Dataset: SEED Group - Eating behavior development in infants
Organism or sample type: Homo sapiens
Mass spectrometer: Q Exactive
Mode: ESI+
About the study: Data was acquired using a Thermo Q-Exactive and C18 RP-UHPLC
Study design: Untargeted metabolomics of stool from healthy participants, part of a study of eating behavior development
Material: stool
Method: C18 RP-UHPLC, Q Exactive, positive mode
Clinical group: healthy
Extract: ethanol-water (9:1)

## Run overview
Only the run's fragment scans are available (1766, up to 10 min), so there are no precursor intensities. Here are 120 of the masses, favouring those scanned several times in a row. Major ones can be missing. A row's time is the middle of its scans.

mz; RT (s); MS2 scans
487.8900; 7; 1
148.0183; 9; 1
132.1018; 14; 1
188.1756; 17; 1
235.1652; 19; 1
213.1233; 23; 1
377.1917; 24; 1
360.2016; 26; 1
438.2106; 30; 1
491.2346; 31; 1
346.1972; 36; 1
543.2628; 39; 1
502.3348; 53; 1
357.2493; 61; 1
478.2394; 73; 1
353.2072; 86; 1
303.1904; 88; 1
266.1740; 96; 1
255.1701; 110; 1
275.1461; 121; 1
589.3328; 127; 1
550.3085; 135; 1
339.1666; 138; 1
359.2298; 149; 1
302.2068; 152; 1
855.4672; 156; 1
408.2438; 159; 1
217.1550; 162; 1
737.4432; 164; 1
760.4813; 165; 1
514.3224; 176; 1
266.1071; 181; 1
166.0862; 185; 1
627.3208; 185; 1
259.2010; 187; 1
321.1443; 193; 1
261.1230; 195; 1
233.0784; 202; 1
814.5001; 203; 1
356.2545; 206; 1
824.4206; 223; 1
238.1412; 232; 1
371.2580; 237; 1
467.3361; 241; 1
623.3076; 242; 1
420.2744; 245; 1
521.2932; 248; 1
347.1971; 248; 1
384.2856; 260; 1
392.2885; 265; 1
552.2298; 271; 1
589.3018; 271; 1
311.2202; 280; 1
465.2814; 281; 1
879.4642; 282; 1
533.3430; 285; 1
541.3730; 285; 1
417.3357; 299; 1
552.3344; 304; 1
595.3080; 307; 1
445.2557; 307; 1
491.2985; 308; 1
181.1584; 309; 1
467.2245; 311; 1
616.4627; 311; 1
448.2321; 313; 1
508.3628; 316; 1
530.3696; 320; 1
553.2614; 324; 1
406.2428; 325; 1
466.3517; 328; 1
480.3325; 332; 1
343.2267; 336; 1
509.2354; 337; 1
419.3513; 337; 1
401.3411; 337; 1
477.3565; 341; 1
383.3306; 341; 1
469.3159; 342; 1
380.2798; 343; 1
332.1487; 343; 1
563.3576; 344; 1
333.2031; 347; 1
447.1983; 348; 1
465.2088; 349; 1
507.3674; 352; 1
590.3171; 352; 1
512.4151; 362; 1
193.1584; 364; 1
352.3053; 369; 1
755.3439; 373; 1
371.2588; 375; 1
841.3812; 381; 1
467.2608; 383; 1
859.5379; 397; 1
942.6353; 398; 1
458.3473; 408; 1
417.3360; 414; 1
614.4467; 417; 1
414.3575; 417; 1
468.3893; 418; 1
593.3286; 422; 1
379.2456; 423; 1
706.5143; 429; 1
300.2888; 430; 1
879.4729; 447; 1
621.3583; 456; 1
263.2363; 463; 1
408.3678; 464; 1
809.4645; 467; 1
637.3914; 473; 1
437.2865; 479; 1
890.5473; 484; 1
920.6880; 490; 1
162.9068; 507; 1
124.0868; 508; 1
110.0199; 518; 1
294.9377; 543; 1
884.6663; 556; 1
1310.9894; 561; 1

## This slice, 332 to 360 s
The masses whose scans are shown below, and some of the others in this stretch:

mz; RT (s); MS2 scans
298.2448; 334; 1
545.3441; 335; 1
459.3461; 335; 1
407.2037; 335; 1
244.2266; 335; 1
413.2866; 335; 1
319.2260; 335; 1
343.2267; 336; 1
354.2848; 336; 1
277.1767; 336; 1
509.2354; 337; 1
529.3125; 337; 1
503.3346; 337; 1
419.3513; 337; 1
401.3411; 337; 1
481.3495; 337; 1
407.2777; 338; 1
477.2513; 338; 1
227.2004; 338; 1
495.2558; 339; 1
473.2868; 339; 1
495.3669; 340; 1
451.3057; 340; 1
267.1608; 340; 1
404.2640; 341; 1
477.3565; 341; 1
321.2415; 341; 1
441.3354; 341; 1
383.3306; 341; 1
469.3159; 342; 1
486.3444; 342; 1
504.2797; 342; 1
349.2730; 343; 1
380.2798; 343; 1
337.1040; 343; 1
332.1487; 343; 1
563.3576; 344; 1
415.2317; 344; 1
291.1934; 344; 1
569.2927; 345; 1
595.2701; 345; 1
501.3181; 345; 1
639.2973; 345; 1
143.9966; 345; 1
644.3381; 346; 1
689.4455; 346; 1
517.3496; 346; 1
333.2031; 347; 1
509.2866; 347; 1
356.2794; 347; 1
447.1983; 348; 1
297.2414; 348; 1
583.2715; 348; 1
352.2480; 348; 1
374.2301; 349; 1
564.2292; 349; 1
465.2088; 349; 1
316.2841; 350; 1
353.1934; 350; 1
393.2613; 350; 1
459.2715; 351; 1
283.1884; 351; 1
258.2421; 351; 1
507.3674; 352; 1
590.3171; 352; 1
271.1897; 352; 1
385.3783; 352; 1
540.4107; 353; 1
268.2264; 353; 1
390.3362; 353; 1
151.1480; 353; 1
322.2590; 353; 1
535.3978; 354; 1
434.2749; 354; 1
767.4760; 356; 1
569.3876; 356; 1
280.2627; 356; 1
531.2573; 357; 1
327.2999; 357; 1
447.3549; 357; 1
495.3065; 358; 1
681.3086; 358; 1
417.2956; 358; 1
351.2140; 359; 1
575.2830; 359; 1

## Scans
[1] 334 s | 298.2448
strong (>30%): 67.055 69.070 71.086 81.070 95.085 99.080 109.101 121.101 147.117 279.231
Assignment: Tentative composition C18H33O3+. The selected precursor is its M+1 isotope peak.

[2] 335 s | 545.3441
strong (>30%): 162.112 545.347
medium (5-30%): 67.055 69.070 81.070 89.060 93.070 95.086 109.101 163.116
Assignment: Tentative composition C30H50NaO7+. This ion alone may not settle the call.

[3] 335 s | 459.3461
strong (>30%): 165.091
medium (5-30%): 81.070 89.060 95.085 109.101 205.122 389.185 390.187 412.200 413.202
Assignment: C29H47O4+; most likely C29H46O4 as [M+H]+. No structure assigned. Class: Prenol lipids.
Possible structures for C29H46O4 [M+H]+ (probability):
  CC(=CCCC(C)CCCC(C)CCCC1(C)CCc2c(C)c(O)c(C)c(C)c2O1)C(=O)O (in silico) (0.13)
  Cc1c(C)c2c(c(C=O)c1O)CCC(C)(C(=O)CCC(C)CCCC(C)CCCC(C)C)O2 (0.04)
  none of these (0.83)
Fragment ions:
  81.070 C6H9+
  95.085 C7H11+
  109.101 C8H13+
  165.091 C10H13O2+
  205.122 C13H17O2+

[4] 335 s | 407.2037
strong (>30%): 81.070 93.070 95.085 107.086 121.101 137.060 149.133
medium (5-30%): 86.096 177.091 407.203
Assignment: Fragments with one fitting formula: 149.133 C11H17+, 121.101 C9H13+, 107.086 C8H11+, 95.085 C7H11+, 93.070 C7H9+, 86.096 C5H12N+, 81.070 C6H9+. Often a marker: 86.096 (leucine or isoleucine immonium); isomers are possible. No formula scored well. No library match.

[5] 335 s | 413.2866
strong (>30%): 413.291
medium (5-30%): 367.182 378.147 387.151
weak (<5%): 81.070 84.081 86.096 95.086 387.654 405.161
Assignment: Fragments with one fitting formula: 95.086 C7H11+, 86.096 C5H12N+, 84.081 C5H10N+, 81.070 C6H9+. Often a marker: 86.096 (leucine or isoleucine immonium), 84.081 (lysine or pipecolate immonium); isomers are possible. No formula scored well. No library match.

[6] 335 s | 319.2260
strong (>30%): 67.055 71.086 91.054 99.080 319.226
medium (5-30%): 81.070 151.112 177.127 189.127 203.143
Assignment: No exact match. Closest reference: FA 20:4;O ([M+H-H2O]+ 303.2319), shifted by +15.9949 (+O). Ion formula C20H31O3+. The formula is firmer than the structure.
Fragment ions:
  67.055 C5H7+
  71.086 C5H11+
  81.070 C6H9+
  91.054 C7H7+
  99.080 C6H11O+
  151.112 C10H15O+
  177.127 C12H17O+
  189.127 C13H17O+
  319.226 C20H31O3+ (precursor)

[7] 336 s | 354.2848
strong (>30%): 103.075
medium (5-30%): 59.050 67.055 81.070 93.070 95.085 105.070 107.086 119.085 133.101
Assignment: C17H40NO6+; most likely C17H36O6 as [M+NH4]+. No structure assigned. This scan alone may not settle the call.
Possible structures for C17H36O6 [M+NH4]+ (probability):
  CCCCCCOCCOCCOCCOCCOCCOC (0.11)
  none of these (0.89)
Fragment ions:
  59.050 C3H7O+
  67.055 C5H7+
  81.070 C6H9+
  93.070 C7H9+
  95.085 C7H11+
  103.075 C5H11O2+
  105.070 C8H9+
  107.086 C8H11+
  119.085 C9H11+
  133.101 C10H13+

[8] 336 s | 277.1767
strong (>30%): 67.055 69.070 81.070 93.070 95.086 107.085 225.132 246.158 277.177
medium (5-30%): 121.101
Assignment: Fragments with one fitting formula: 121.101 C9H13+, 107.085 C8H11+, 95.086 C7H11+, 93.070 C7H9+, 81.070 C6H9+, 69.070 C5H9+, 67.055 C5H7+. No formula scored well. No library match.

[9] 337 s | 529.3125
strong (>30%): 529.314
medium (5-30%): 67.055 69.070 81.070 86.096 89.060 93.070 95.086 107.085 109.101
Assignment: Fragments with one fitting formula: 109.101 C8H13+, 107.085 C8H11+, 95.086 C7H11+, 93.070 C7H9+, 89.060 C4H9O2+, 86.096 C5H12N+, 81.070 C6H9+, 69.070 C5H9+, 67.055 C5H7+. Often a marker: 89.060 (polyethylene glycol unit), 86.096 (leucine or isoleucine immonium); isomers are possible. Ranked ion formulas (unconfirmed): C26H45N2O9+ 0.44. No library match.

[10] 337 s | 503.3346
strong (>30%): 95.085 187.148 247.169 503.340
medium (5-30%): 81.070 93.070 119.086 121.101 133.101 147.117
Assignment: Fragments with one fitting formula: 147.117 C11H15+, 133.101 C10H13+, 121.101 C9H13+, 119.086 C9H11+, 95.085 C7H11+, 93.070 C7H9+, 81.070 C6H9+. No formula scored well. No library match.

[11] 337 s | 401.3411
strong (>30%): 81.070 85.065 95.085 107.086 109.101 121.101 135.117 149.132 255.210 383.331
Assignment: Neutral losses: H2O to 383.331. Fragments with one fitting formula: 149.132 C11H17+, 135.117 C10H15+, 121.101 C9H13+, 109.101 C8H13+, 107.086 C8H11+, 95.085 C7H11+, 85.065 C5H9O+, 81.070 C6H9+. No formula scored well. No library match.

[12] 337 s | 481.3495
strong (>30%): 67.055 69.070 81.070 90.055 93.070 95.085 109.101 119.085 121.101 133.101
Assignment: Fragments with one fitting formula: 133.101 C10H13+, 121.101 C9H13+, 119.085 C9H11+, 109.101 C8H13+, 95.085 C7H11+, 93.070 C7H9+, 90.055 C3H8NO2+, 81.070 C6H9+, 69.070 C5H9+, 67.055 C5H7+. No formula scored well. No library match.

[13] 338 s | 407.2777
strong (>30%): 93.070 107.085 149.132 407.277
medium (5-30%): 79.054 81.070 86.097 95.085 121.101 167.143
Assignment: Fragments with one fitting formula: 167.143 C11H19O+, 149.132 C11H17+, 121.101 C9H13+, 107.085 C8H11+, 95.085 C7H11+, 93.070 C7H9+, 86.097 C5H12N+, 81.070 C6H9+, 79.054 C6H7+. Often a marker: 86.097 (leucine or isoleucine immonium); isomers are possible. No formula scored well. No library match.

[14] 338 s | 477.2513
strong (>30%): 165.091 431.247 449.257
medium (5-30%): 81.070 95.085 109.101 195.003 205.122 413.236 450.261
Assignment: Neutral losses: CO to 449.257, CH2O2 to 431.247, CH2O2 + H2O to 413.236. Fragments with one fitting formula: 109.101 C8H13+, 95.085 C7H11+, 81.070 C6H9+. Ranked ion formulas (unconfirmed): C25H38N2O5P+ 0.32. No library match.

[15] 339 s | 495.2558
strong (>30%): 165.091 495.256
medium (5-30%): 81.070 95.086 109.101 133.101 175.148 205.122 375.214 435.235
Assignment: C24H40NaO9+; most likely C24H40O9 as [M+Na]+. No structure assigned. This ion alone may not settle the call.
Fragment ions:
  81.070 C6H9+
  95.086 C7H11+
  109.101 C8H13+
  133.101 C10H13+
  165.091 C10H13O2+
  175.148 C13H19+
  205.122 C13H17O2+
  375.214 C20H32NaO5+
  435.235 C22H36NaO7+
  495.256 C24H40NaO9+ (precursor)

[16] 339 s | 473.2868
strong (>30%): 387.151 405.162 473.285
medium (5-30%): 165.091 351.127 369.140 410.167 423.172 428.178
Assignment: Tentative composition C26H42NaO6+. This ion alone may not settle the call. Much of the strong signal is not assigned to this ion.

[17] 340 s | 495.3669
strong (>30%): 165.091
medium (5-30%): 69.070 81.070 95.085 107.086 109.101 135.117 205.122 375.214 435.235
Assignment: C29H51O6+; most likely C29H50O6 as [M+H]+. No structure assigned. Class: Prenol lipids.
Fragment ions:
  69.070 C5H9+
  81.070 C6H9+
  95.085 C7H11+
  107.086 C8H11+
  109.101 C8H13+
  135.117 C10H15+
  165.091 C10H13O2+
  205.122 C13H17O2+

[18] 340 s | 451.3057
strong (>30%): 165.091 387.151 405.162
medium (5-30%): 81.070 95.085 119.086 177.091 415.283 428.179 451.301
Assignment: Tentative composition C26H43O6+.
Fragment ions:
  81.070 C6H9+
  95.085 C7H11+
  119.086 C9H11+
  165.091 C10H13O2+
  177.091 C11H13O2+
  415.283 C26H39O4+
  451.301 C26H43O6+ (precursor)

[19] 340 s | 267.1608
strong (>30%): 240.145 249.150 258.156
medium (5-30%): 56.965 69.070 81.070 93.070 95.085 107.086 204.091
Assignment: Neutral losses: H2O to 249.150. Fragments with one fitting formula: 107.086 C8H11+, 95.085 C7H11+, 93.070 C7H9+, 81.070 C6H9+, 69.070 C5H9+. No formula scored well. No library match.

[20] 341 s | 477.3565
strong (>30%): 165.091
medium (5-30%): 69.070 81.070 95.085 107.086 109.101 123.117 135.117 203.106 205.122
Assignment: Comes out with scan 17, and the two masses fit one molecule, C29H50O6, as [M+H]+ there and [M+H-H2O]+ here. That would make the ion C29H49O5+.
Fragment ions:
  69.070 C5H9+
  81.070 C6H9+
  95.085 C7H11+
  107.086 C8H11+
  109.101 C8H13+
  123.117 C9H15+
  135.117 C10H15+
  165.091 C10H13O2+
  203.106 C13H15O2+
  205.122 C13H17O2+

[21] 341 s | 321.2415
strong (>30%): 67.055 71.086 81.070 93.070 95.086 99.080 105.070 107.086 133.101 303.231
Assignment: Neutral losses: H2O to 303.231. Fragments with one fitting formula: 133.101 C10H13+, 107.086 C8H11+, 105.070 C8H9+, 99.080 C6H11O+, 95.086 C7H11+, 93.070 C7H9+, 81.070 C6H9+, 71.086 C5H11+, 67.055 C5H7+. No formula scored well. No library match.

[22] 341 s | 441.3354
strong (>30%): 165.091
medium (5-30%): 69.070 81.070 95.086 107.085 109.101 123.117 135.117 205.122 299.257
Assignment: C29H45O3+; most likely C29H44O3 as [M+H]+. No structure assigned. Class: Prenol lipids.
Possible structures for C29H44O3 [M+H]+ (probability):
  Vatiquinone, CC(C)=CCCC(C)=CCCC(C)=CCCC(C)(O)CCC1=C(C)C(=O)C(C)=C(C)C1=O (0.41)
  13'-hydroxy-alpha-tocotrienol, CC(=CCCC(C)=CCCC(C)=CCCC1(C)CCc2c(C)c(O)c(C)c(C)c2O1)CO (0.13)
  CC(C)=CCCC(C)=CCCC(C)=CCCC1(C)CCc2c(CO)c(O)c(C)c(C)c2O1 (0.06)
  none of these (0.40)
Fragment ions:
  69.070 C5H9+
  81.070 C6H9+
  95.086 C7H11+
  107.085 C8H11+
  109.101 C8H13+
  123.117 C9H15+
  135.117 C10H15+
  165.091 C10H13O2+
  205.122 C13H17O2+
  299.257 C18H35O3+

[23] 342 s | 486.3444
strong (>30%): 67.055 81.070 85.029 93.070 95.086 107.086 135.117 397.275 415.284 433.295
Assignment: Tentative composition C26H48NO7+.
Fragment ions:
  67.055 C5H7+
  81.070 C6H9+
  85.029 C4H5O2+
  93.070 C7H9+
  95.086 C7H11+
  107.086 C8H11+
  135.117 C10H15+
  397.275 C26H37O3+
  415.284 C26H39O4+
  433.295 C26H41O5+

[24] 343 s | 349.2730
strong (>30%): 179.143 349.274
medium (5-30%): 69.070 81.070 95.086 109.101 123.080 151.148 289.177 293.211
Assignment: Neutral losses: C4H8 to 293.211. Fragments with one fitting formula: 151.148 C11H19+, 109.101 C8H13+, 95.086 C7H11+, 81.070 C6H9+, 69.070 C5H9+. No formula scored well. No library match.

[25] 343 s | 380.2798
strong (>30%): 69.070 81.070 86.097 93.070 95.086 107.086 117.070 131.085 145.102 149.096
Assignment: Ion formula C22H38NO4+; adduct and structure open.
Fragment ions:
  69.070 C5H9+
  81.070 C6H9+
  93.070 C7H9+
  95.086 C7H11+
  107.086 C8H11+
  117.070 C9H9+
  131.085 C10H11+
  145.102 C11H13+
  149.096 C10H13O+

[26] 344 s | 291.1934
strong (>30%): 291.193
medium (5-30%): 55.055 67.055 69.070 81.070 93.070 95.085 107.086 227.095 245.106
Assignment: Fragments with one fitting formula: 107.086 C8H11+, 95.085 C7H11+, 93.070 C7H9+, 81.070 C6H9+, 69.070 C5H9+, 67.055 C5H7+, 55.055 C4H7+. No formula scored well. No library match.

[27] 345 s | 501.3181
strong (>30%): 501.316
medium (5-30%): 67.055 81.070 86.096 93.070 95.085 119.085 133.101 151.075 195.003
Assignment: Fragments with one fitting formula: 133.101 C10H13+, 119.085 C9H11+, 95.085 C7H11+, 93.070 C7H9+, 86.096 C5H12N+, 81.070 C6H9+, 67.055 C5H7+. Often a marker: 86.096 (leucine or isoleucine immonium); isomers are possible. No formula scored well. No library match.

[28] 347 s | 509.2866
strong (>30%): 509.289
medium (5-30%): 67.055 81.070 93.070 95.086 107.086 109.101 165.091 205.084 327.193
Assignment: Fragments with one fitting formula: 109.101 C8H13+, 107.086 C8H11+, 95.086 C7H11+, 93.070 C7H9+, 81.070 C6H9+, 67.055 C5H7+. No formula scored well. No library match.

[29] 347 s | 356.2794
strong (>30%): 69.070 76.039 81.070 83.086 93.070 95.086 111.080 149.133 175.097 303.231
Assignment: Ion formula C20H38NO4+; adduct and structure open.
Fragment ions:
  69.070 C5H9+
  81.070 C6H9+
  83.086 C6H11+
  93.070 C7H9+
  95.086 C7H11+
  111.080 C7H11O+
  149.133 C11H17+
  175.097 C8H15O4+
  303.231 C20H31O2+

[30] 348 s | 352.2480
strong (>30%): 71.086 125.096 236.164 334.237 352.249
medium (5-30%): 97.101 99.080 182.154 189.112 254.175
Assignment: Ion formula C20H34NO4+; adduct and structure open. Class: Fatty Acyls.
Fragment ions:
  71.086 C5H11+
  97.101 C7H13+
  99.080 C6H11O+
  125.096 C8H13O+
  182.154 C11H20NO+
  189.112 C9H17O4+
  236.164 C14H22NO2+
  254.175 C14H24NO3+
  334.237 C20H32NO3+
  352.249 C20H34NO4+ (precursor)

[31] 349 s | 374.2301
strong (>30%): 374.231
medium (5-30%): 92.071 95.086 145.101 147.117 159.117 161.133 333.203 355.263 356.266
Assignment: Ion formula C20H33NNaO4+; adduct and structure open. This ion alone may not settle the call.
Fragment ions:
  92.071 C3H10NO2+
  95.086 C7H11+
  145.101 C11H13+
  147.117 C11H15+
  159.117 C12H15+
  161.133 C12H17+
  333.203 C18H30NaO4+
  374.231 C20H33NNaO4+ (precursor)

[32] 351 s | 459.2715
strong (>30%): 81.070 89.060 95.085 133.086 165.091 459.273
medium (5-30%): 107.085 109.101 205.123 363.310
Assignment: Tentative composition C25H40NaO6+. This ion alone may not settle the call.
Fragment ions:
  81.070 C6H9+
  95.085 C7H11+
  107.085 C8H11+
  109.101 C8H13+
  165.091 C10H13O2+
  205.123 C13H17O2+
  459.273 C25H40NaO6+ (precursor)

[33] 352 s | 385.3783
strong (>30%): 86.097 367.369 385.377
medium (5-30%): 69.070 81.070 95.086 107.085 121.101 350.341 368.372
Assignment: C23H49N2O2+; most likely C23H48N2O2 as [M+H]+. No structure assigned.
Possible structures for C23H48N2O2 [M+H]+ (probability):
  CCCCCCC(O)CCCCCCCCCCC(=O)NCCCCCN (in silico) (0.10)
  CCCCCCCCC(O)CCCCCCCCC(=O)NCCCCCN (in silico) (0.04)
  CCCCCCCCCCCCCCCC(O)CC(=O)NCCCCCN (in silico) (0.03)
  none of these (0.83)
Fragment ions:
  69.070 C5H9+
  81.070 C6H9+
  86.097 C5H12N+
  95.086 C7H11+
  107.085 C8H11+
  121.101 C9H13+
  350.341 C23H44NO+
  367.369 C23H47N2O+
  385.377 C23H49N2O2+ (precursor)

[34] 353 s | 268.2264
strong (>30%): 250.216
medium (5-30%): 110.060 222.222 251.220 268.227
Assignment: Ion formula C16H30NO2+; adduct and structure open.
Fragment ions:
  110.060 C6H8NO+
  222.222 C15H28N+
  250.216 C16H28NO+
  268.227 C16H30NO2+ (precursor)

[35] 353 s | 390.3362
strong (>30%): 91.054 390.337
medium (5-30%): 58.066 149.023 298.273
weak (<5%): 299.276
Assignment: C25H44NO2+; most likely C25H44NO2 as [M]+. No structure assigned. Class: Benzene and substituted derivatives.
Possible structures for C25H44NO2 [M]+ (probability):
  C[N+](C)(CCCCCCCCCCCCCCCC(=O)O)Cc1ccccc1 (in silico) (0.20)
  COC(=O)CCCCCCCCCCCCCC[N+](C)(C)Cc1ccccc1 (in silico) (0.03)
  none of these (0.77)
Fragment ions:
  58.066 C3H8N+
  91.054 C7H7+
  298.273 C18H36NO2+
  390.337 C25H44NO2+ (precursor)

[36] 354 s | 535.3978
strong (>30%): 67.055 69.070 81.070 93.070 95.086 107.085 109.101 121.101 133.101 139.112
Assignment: Fragments with one fitting formula: 139.112 C9H15O+, 133.101 C10H13+, 121.101 C9H13+, 109.101 C8H13+, 107.085 C8H11+, 95.086 C7H11+, 93.070 C7H9+, 81.070 C6H9+, 69.070 C5H9+, 67.055 C5H7+. No formula scored well. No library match.

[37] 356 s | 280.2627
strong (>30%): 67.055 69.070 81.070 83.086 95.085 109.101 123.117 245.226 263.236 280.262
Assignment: Ion formula C18H34NO+; adduct and structure open. Class: Fatty Acyls. May be an in-source fragment.
Fragment ions:
  67.055 C5H7+
  69.070 C5H9+
  81.070 C6H9+
  83.086 C6H11+
  95.085 C7H11+
  109.101 C8H13+
  123.117 C9H15+
  245.226 C18H29+
  263.236 C18H31O+
  280.262 C18H34NO+ (precursor)

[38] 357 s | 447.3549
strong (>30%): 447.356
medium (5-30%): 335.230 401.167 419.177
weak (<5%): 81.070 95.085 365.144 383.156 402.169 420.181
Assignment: Fragments with one fitting formula: 95.085 C7H11+, 81.070 C6H9+. No formula scored well. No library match.

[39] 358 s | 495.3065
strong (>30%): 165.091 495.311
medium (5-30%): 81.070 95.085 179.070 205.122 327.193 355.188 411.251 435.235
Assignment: Fragments with one fitting formula: 95.085 C7H11+, 81.070 C6H9+. Ranked ion formulas (unconfirmed): C26H43N2O7+ 0.45. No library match.

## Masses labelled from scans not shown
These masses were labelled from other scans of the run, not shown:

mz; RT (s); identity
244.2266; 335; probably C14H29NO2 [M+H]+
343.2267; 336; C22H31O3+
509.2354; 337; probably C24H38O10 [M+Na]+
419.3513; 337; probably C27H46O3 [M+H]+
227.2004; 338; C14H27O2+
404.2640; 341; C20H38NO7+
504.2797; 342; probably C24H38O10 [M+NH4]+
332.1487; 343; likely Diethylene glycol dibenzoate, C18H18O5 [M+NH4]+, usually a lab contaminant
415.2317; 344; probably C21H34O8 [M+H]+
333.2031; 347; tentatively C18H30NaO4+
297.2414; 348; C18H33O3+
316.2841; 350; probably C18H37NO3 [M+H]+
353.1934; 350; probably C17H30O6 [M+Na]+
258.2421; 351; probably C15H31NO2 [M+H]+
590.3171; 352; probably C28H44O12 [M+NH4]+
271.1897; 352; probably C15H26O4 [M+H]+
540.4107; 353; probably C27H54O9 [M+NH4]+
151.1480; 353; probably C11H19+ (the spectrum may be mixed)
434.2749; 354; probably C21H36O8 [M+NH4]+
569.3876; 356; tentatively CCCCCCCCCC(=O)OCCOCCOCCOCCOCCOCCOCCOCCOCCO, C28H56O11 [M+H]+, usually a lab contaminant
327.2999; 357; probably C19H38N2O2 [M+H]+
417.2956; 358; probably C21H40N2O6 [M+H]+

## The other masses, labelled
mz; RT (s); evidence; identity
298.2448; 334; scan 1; perhaps an isotope peak of C18H33O3+
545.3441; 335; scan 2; tentatively C30H50NaO7+
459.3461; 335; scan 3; probably C29H46O4 [M+H]+
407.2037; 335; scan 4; unknown
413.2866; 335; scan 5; unknown
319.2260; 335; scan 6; C20H31O3+
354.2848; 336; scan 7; probably C17H36O6 [M+NH4]+
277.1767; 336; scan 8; unknown
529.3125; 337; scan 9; unknown
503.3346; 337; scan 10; unknown
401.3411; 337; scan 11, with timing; probably [M+H-H2O]+ of the molecule that gives 419.3513 (C27H46O3)
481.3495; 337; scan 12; unknown
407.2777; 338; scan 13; unknown
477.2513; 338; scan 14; unknown
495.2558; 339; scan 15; probably C24H40O9 [M+Na]+
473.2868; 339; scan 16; tentatively C26H42NaO6+ (the spectrum may be mixed)
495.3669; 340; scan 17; probably C29H50O6 [M+H]+
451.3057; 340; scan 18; tentatively C26H43O6+
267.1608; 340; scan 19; unknown
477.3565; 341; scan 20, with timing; probably [M+H-H2O]+ of the molecule that gives 495.3669 (C29H50O6)
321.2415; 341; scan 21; unknown
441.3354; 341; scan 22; probably C29H44O3 [M+H]+
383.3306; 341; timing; probably [M+H-2H2O]+ of the molecule that gives 419.3513 (C27H46O3)
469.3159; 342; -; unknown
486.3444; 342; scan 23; tentatively C26H48NO7+
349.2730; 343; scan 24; unknown
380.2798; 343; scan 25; C22H38NO4+
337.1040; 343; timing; probably [M+Na]+ of the molecule that gives 332.1487 (likely Diethylene glycol dibenzoate), usually a lab contaminant
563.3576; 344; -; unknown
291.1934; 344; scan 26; unknown
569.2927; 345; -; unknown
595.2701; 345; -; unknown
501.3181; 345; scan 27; unknown
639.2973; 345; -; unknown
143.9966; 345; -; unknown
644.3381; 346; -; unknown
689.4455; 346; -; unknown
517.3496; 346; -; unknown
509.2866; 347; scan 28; unknown
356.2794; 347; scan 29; C20H38NO4+
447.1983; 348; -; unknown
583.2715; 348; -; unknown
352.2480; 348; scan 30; C20H34NO4+
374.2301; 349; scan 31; probably C20H33NNaO4+
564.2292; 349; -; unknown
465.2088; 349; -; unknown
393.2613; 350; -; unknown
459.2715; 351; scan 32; tentatively C25H40NaO6+
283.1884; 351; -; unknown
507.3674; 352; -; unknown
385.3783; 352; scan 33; probably C23H48N2O2 [M+H]+
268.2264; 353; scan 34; C16H30NO2+
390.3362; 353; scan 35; probably C25H44NO2 [M]+
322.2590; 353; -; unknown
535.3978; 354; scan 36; unknown
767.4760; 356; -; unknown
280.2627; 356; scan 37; C18H34NO+
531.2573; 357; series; probably an ethoxylated polymer, one of a series with steps of C2H4O
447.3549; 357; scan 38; unknown
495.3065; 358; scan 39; unknown
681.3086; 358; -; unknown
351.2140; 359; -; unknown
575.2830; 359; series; probably an ethoxylated polymer, one of a series with steps of C2H4O

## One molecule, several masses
- At 337 s, 3 masses probably come from one molecule, C27H46O3: 419.3513 [M+H]+, 401.3411 [M+H-H2O]+ and 383.3306 [M+H-2H2O]+.
- At 340 s, 2 masses probably come from one molecule, C29H50O6: 495.3669 [M+H]+ and 477.3565 [M+H-H2O]+.
- At 343 s, 2 masses probably come from one molecule, likely Diethylene glycol dibenzoate (C18H18O5), usually a lab contaminant: 332.1487 [M+NH4]+ and 337.1040 [M+Na]+.